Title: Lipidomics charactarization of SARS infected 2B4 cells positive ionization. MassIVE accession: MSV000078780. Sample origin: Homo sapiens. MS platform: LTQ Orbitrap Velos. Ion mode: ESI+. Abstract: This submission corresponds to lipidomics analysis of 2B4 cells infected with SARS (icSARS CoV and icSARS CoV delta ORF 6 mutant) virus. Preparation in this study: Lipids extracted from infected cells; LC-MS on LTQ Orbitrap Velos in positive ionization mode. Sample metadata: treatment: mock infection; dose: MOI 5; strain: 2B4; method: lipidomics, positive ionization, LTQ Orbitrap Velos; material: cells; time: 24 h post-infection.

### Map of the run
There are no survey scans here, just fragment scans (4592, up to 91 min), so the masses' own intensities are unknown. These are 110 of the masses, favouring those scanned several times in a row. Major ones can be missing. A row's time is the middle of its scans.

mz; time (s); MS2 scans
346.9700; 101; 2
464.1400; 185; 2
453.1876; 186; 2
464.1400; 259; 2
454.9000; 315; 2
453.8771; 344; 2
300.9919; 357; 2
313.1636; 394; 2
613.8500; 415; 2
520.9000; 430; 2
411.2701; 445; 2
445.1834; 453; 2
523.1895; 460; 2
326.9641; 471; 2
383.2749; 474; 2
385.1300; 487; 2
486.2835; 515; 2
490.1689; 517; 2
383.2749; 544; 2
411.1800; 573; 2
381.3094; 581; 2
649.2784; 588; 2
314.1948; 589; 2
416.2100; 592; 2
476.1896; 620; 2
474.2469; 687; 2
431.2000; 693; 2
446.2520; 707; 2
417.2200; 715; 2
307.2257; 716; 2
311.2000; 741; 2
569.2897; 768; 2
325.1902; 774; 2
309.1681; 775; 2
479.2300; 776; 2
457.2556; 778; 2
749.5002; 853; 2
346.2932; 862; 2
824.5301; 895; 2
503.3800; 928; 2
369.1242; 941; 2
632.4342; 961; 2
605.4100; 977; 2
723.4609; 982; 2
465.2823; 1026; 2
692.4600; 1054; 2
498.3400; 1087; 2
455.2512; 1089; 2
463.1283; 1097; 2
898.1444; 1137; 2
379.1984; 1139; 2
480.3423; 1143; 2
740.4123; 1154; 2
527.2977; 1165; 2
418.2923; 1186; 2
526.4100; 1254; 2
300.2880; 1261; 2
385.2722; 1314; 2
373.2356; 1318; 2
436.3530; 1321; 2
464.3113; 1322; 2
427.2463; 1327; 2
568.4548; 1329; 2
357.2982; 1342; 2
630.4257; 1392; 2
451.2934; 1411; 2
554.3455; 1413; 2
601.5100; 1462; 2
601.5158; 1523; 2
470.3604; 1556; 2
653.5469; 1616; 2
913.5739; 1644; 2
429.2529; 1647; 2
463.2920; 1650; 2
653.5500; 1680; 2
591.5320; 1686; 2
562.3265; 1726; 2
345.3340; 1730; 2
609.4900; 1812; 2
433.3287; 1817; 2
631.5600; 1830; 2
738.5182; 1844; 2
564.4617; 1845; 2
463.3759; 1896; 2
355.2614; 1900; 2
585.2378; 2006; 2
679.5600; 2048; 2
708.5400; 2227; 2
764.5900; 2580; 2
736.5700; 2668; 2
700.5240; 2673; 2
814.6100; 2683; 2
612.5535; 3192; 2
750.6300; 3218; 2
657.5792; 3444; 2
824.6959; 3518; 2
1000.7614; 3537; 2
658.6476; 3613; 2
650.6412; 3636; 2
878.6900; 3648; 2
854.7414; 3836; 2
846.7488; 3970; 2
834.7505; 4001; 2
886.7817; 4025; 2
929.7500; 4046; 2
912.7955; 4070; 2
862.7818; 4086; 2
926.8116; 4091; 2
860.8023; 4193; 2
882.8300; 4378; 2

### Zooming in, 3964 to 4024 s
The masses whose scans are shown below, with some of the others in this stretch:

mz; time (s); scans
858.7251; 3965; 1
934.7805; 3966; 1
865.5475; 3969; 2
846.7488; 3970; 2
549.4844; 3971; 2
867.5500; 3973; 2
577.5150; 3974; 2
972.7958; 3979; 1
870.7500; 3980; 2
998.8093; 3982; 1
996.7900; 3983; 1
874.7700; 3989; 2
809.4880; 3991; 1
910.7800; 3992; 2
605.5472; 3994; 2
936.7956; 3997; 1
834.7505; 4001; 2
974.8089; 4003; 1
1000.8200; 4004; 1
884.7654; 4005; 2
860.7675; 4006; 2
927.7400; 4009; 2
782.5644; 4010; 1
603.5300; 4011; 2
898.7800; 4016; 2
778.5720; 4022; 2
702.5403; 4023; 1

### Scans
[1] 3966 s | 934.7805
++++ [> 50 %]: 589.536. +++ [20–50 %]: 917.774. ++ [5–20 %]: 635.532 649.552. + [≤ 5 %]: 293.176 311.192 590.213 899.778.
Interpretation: Likely formula C60H100O6 ([M+NH4]+, ion C60H104NO6+). This scan alone may not settle the call. (p = 0.93).
Peak assignments:
589.536: C35H73O6+
649.552: C44H73O3+

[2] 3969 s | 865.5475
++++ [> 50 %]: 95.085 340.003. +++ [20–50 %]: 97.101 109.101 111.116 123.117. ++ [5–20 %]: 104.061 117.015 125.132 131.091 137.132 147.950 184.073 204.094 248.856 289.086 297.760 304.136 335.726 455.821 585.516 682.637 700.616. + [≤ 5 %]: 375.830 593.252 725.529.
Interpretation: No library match. Formula: undetermined. By mass alone: 137.132 C10H17+, 125.132 C9H17+, 123.117 C9H15+, 111.116 C8H15+, 109.101 C8H13+, 97.101 C7H13+, 95.085 C7H11+.

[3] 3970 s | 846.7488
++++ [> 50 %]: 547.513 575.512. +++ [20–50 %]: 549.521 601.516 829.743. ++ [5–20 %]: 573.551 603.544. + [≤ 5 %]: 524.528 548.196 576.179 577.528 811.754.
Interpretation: Best ion formula, uncertain: C53H100NO6+. (p = 0.51).
Peak assignments:
549.521: C36H69O3+
601.516: C39H69O4+

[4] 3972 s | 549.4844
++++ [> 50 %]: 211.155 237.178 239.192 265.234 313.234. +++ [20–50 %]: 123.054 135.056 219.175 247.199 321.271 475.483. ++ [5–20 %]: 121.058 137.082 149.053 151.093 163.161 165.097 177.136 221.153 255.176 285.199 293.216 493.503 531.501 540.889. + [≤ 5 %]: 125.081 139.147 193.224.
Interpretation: Composition C35H65O4+; not identified further. This scan alone may not settle the call. Some main peaks are unassigned, so the spectrum may be mixed.

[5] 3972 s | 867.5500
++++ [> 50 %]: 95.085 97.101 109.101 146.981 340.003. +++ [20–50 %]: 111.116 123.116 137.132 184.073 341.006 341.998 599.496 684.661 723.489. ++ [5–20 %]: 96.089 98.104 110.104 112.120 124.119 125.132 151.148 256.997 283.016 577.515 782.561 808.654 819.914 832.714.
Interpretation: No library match. Formula: undetermined. By mass alone: 151.148 C11H19+, 137.132 C10H17+, 125.132 C9H17+, 123.116 C9H15+, 111.116 C8H15+, 109.101 C8H13+, 97.101 C7H13+, 95.085 C7H11+.

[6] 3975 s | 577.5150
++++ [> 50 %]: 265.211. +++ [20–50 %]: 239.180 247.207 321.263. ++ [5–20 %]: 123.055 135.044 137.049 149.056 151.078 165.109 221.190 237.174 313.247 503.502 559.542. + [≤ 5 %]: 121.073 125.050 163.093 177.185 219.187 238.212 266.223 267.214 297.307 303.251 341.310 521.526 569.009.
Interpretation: Best ion formula, uncertain: C37H69O4+. This scan alone may not settle the call.

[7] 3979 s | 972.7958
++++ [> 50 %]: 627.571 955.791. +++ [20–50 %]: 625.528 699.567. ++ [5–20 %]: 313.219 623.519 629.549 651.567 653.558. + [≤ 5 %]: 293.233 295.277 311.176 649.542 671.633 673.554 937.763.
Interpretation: Best ion formula, uncertain: C63H106NO6+. (p = 0.86).
Peak assignments:
623.519: C38H71O6+
629.549: C41H73O4+
651.567: C44H75O3+
671.633: C45H83O3+
699.567: C48H75O3+
937.763: C63H101O5+ (H2O + NH3 lost)
955.791: C63H105NO5+•

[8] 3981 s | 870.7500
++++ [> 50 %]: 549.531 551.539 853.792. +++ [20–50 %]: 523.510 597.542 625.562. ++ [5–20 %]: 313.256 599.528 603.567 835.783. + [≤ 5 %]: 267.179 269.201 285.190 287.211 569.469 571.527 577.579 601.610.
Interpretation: Best ion formula, uncertain: C55H100NO6+. (p = 0.79). Likely class: Glycerolipids.
Peak assignments:
523.510: C37H65N+•
551.539: C36H71O3+
597.542: C37H73O5+
599.528: C39H69NO3+•
603.567: C40H75O3+

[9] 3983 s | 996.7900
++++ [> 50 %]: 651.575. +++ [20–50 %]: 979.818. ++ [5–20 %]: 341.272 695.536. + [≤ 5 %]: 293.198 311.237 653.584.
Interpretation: Best ion formula, uncertain: C65H106NO6+. (p = 0.54).
Peak assignments:
695.536: C48H71O3+

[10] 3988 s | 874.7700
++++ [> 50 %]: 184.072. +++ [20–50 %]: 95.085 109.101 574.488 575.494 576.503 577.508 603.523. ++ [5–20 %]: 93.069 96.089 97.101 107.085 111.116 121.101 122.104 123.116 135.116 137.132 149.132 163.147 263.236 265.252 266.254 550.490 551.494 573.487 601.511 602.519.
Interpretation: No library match. Formula: undetermined. By mass alone: 163.147 C12H19+, 149.132 C11H17+, 137.132 C10H17+, 135.116 C10H15+, 123.116 C9H15+, 121.101 C9H13+, 111.116 C8H15+, 109.101 C8H13+, 107.085 C8H11+, 97.101 C7H13+, 95.085 C7H11+, 93.069 C7H9+.

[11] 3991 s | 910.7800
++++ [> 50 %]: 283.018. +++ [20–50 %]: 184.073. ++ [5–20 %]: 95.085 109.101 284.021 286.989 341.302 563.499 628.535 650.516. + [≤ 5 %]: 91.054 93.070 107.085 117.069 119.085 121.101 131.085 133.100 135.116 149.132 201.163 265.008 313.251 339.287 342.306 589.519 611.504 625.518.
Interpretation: Best ion formula, uncertain: C58H104NO6+. Some main peaks are unassigned, so the spectrum may be mixed.

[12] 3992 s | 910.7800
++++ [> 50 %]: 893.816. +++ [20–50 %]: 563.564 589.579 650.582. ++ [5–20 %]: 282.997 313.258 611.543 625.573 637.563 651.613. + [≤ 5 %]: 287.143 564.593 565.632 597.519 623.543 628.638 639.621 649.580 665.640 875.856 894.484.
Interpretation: Best ion formula, uncertain: C58H104NO6+. (p = 0.62).
Peak assignments:
625.573: C39H77O5+

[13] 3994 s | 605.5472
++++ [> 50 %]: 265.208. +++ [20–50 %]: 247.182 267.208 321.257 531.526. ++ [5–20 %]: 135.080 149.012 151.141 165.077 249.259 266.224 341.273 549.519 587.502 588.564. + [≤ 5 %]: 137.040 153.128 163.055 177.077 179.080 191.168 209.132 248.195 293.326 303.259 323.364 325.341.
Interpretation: Composition C39H73O4+; not identified further. This scan alone may not settle the call.

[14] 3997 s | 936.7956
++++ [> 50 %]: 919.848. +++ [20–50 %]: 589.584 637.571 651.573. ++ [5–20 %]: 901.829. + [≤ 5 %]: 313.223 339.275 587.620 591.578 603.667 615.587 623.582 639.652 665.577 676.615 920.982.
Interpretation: Best ion formula, uncertain: C60H106NO6+. This scan alone may not settle the call.

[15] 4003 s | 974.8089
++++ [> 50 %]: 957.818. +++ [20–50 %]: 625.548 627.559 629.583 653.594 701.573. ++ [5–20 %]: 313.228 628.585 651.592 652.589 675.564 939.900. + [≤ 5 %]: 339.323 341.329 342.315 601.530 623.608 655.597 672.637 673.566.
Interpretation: Best ion formula, uncertain: C63H108NO6+. This scan alone may not settle the call.

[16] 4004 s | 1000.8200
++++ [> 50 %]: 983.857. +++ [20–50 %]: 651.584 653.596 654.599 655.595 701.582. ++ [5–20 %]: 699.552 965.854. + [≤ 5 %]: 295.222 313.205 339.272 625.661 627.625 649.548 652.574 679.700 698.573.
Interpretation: Best ion formula, uncertain: C65H108NO6+. What was isolated is the M+2 isotope of that ion.

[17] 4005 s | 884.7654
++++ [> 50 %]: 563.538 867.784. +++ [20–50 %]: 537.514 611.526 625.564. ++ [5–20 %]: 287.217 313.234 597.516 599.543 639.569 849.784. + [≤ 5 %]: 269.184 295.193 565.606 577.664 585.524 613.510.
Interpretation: Best ion formula, uncertain: C56H102NO6+. This scan alone may not settle the call.

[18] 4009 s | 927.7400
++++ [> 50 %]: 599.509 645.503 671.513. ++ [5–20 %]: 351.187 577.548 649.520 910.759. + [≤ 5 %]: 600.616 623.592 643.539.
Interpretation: Composition C59H100NaO6+; not identified further. This scan alone may not settle the call.

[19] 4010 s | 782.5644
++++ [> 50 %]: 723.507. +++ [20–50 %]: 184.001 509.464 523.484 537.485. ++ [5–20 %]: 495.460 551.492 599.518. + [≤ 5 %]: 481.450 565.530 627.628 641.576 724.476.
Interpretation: Best ion formula, uncertain: C42H82NNaO8P+. This scan alone may not settle the call.

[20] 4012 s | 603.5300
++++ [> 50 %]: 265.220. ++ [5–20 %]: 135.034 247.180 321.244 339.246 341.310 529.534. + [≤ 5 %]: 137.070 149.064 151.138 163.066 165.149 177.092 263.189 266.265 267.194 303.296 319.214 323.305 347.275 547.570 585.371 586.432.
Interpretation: Best ion formula, uncertain: C39H71O4+. This scan alone may not settle the call.

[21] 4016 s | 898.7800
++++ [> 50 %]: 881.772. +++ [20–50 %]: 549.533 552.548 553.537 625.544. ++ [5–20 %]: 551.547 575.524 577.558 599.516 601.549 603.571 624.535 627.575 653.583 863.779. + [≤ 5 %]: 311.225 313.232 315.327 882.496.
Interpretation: Composition C57H104NO6+; not identified further. This scan alone may not settle the call.

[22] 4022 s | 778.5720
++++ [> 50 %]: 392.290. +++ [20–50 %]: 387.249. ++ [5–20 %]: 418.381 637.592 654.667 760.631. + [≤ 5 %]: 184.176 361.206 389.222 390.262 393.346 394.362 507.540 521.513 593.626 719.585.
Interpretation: Best ion formula, uncertain: C45H81NO7P+. (p = 0.74).
Peak assignments:
387.249: C17H40O7P+
390.262: C23H36NO4+
392.290: C20H43NO4P+
637.592: C44H77O2+

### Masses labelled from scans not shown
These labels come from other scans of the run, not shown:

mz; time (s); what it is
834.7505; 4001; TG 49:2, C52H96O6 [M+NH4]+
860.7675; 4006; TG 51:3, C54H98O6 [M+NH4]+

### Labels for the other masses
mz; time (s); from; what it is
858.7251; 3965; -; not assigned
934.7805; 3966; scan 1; probably C60H100O6 [M+NH4]+
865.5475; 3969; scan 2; not assigned
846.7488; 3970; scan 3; tentatively C53H100NO6+
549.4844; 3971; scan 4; probably C35H65O4+ (the spectrum may be mixed)
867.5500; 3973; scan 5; not assigned
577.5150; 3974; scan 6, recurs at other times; tentatively C37H69O4+ (perhaps background, or a peak's tail)
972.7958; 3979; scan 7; tentatively C63H106NO6+
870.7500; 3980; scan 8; tentatively C55H100NO6+
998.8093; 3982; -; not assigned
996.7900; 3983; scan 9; tentatively C65H106NO6+
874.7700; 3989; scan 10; not assigned
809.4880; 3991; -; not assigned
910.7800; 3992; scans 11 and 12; tentatively C58H104NO6+ (the spectrum may be mixed)
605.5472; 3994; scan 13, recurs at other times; probably C39H73O4+ (perhaps background, or a peak's tail)
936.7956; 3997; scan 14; tentatively C60H106NO6+
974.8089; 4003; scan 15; tentatively C63H108NO6+
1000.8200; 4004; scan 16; perhaps an isotope peak of C65H108NO6+
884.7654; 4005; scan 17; tentatively C56H102NO6+
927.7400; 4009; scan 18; probably C59H100NaO6+
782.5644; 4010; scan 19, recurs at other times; tentatively C42H82NNaO8P+ (perhaps background, or a peak's tail)
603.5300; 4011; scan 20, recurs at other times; tentatively C39H71O4+ (perhaps background, or a peak's tail)
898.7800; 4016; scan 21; probably C57H104NO6+
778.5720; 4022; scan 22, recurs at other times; tentatively C45H81NO7P+ (perhaps background, or a peak's tail)
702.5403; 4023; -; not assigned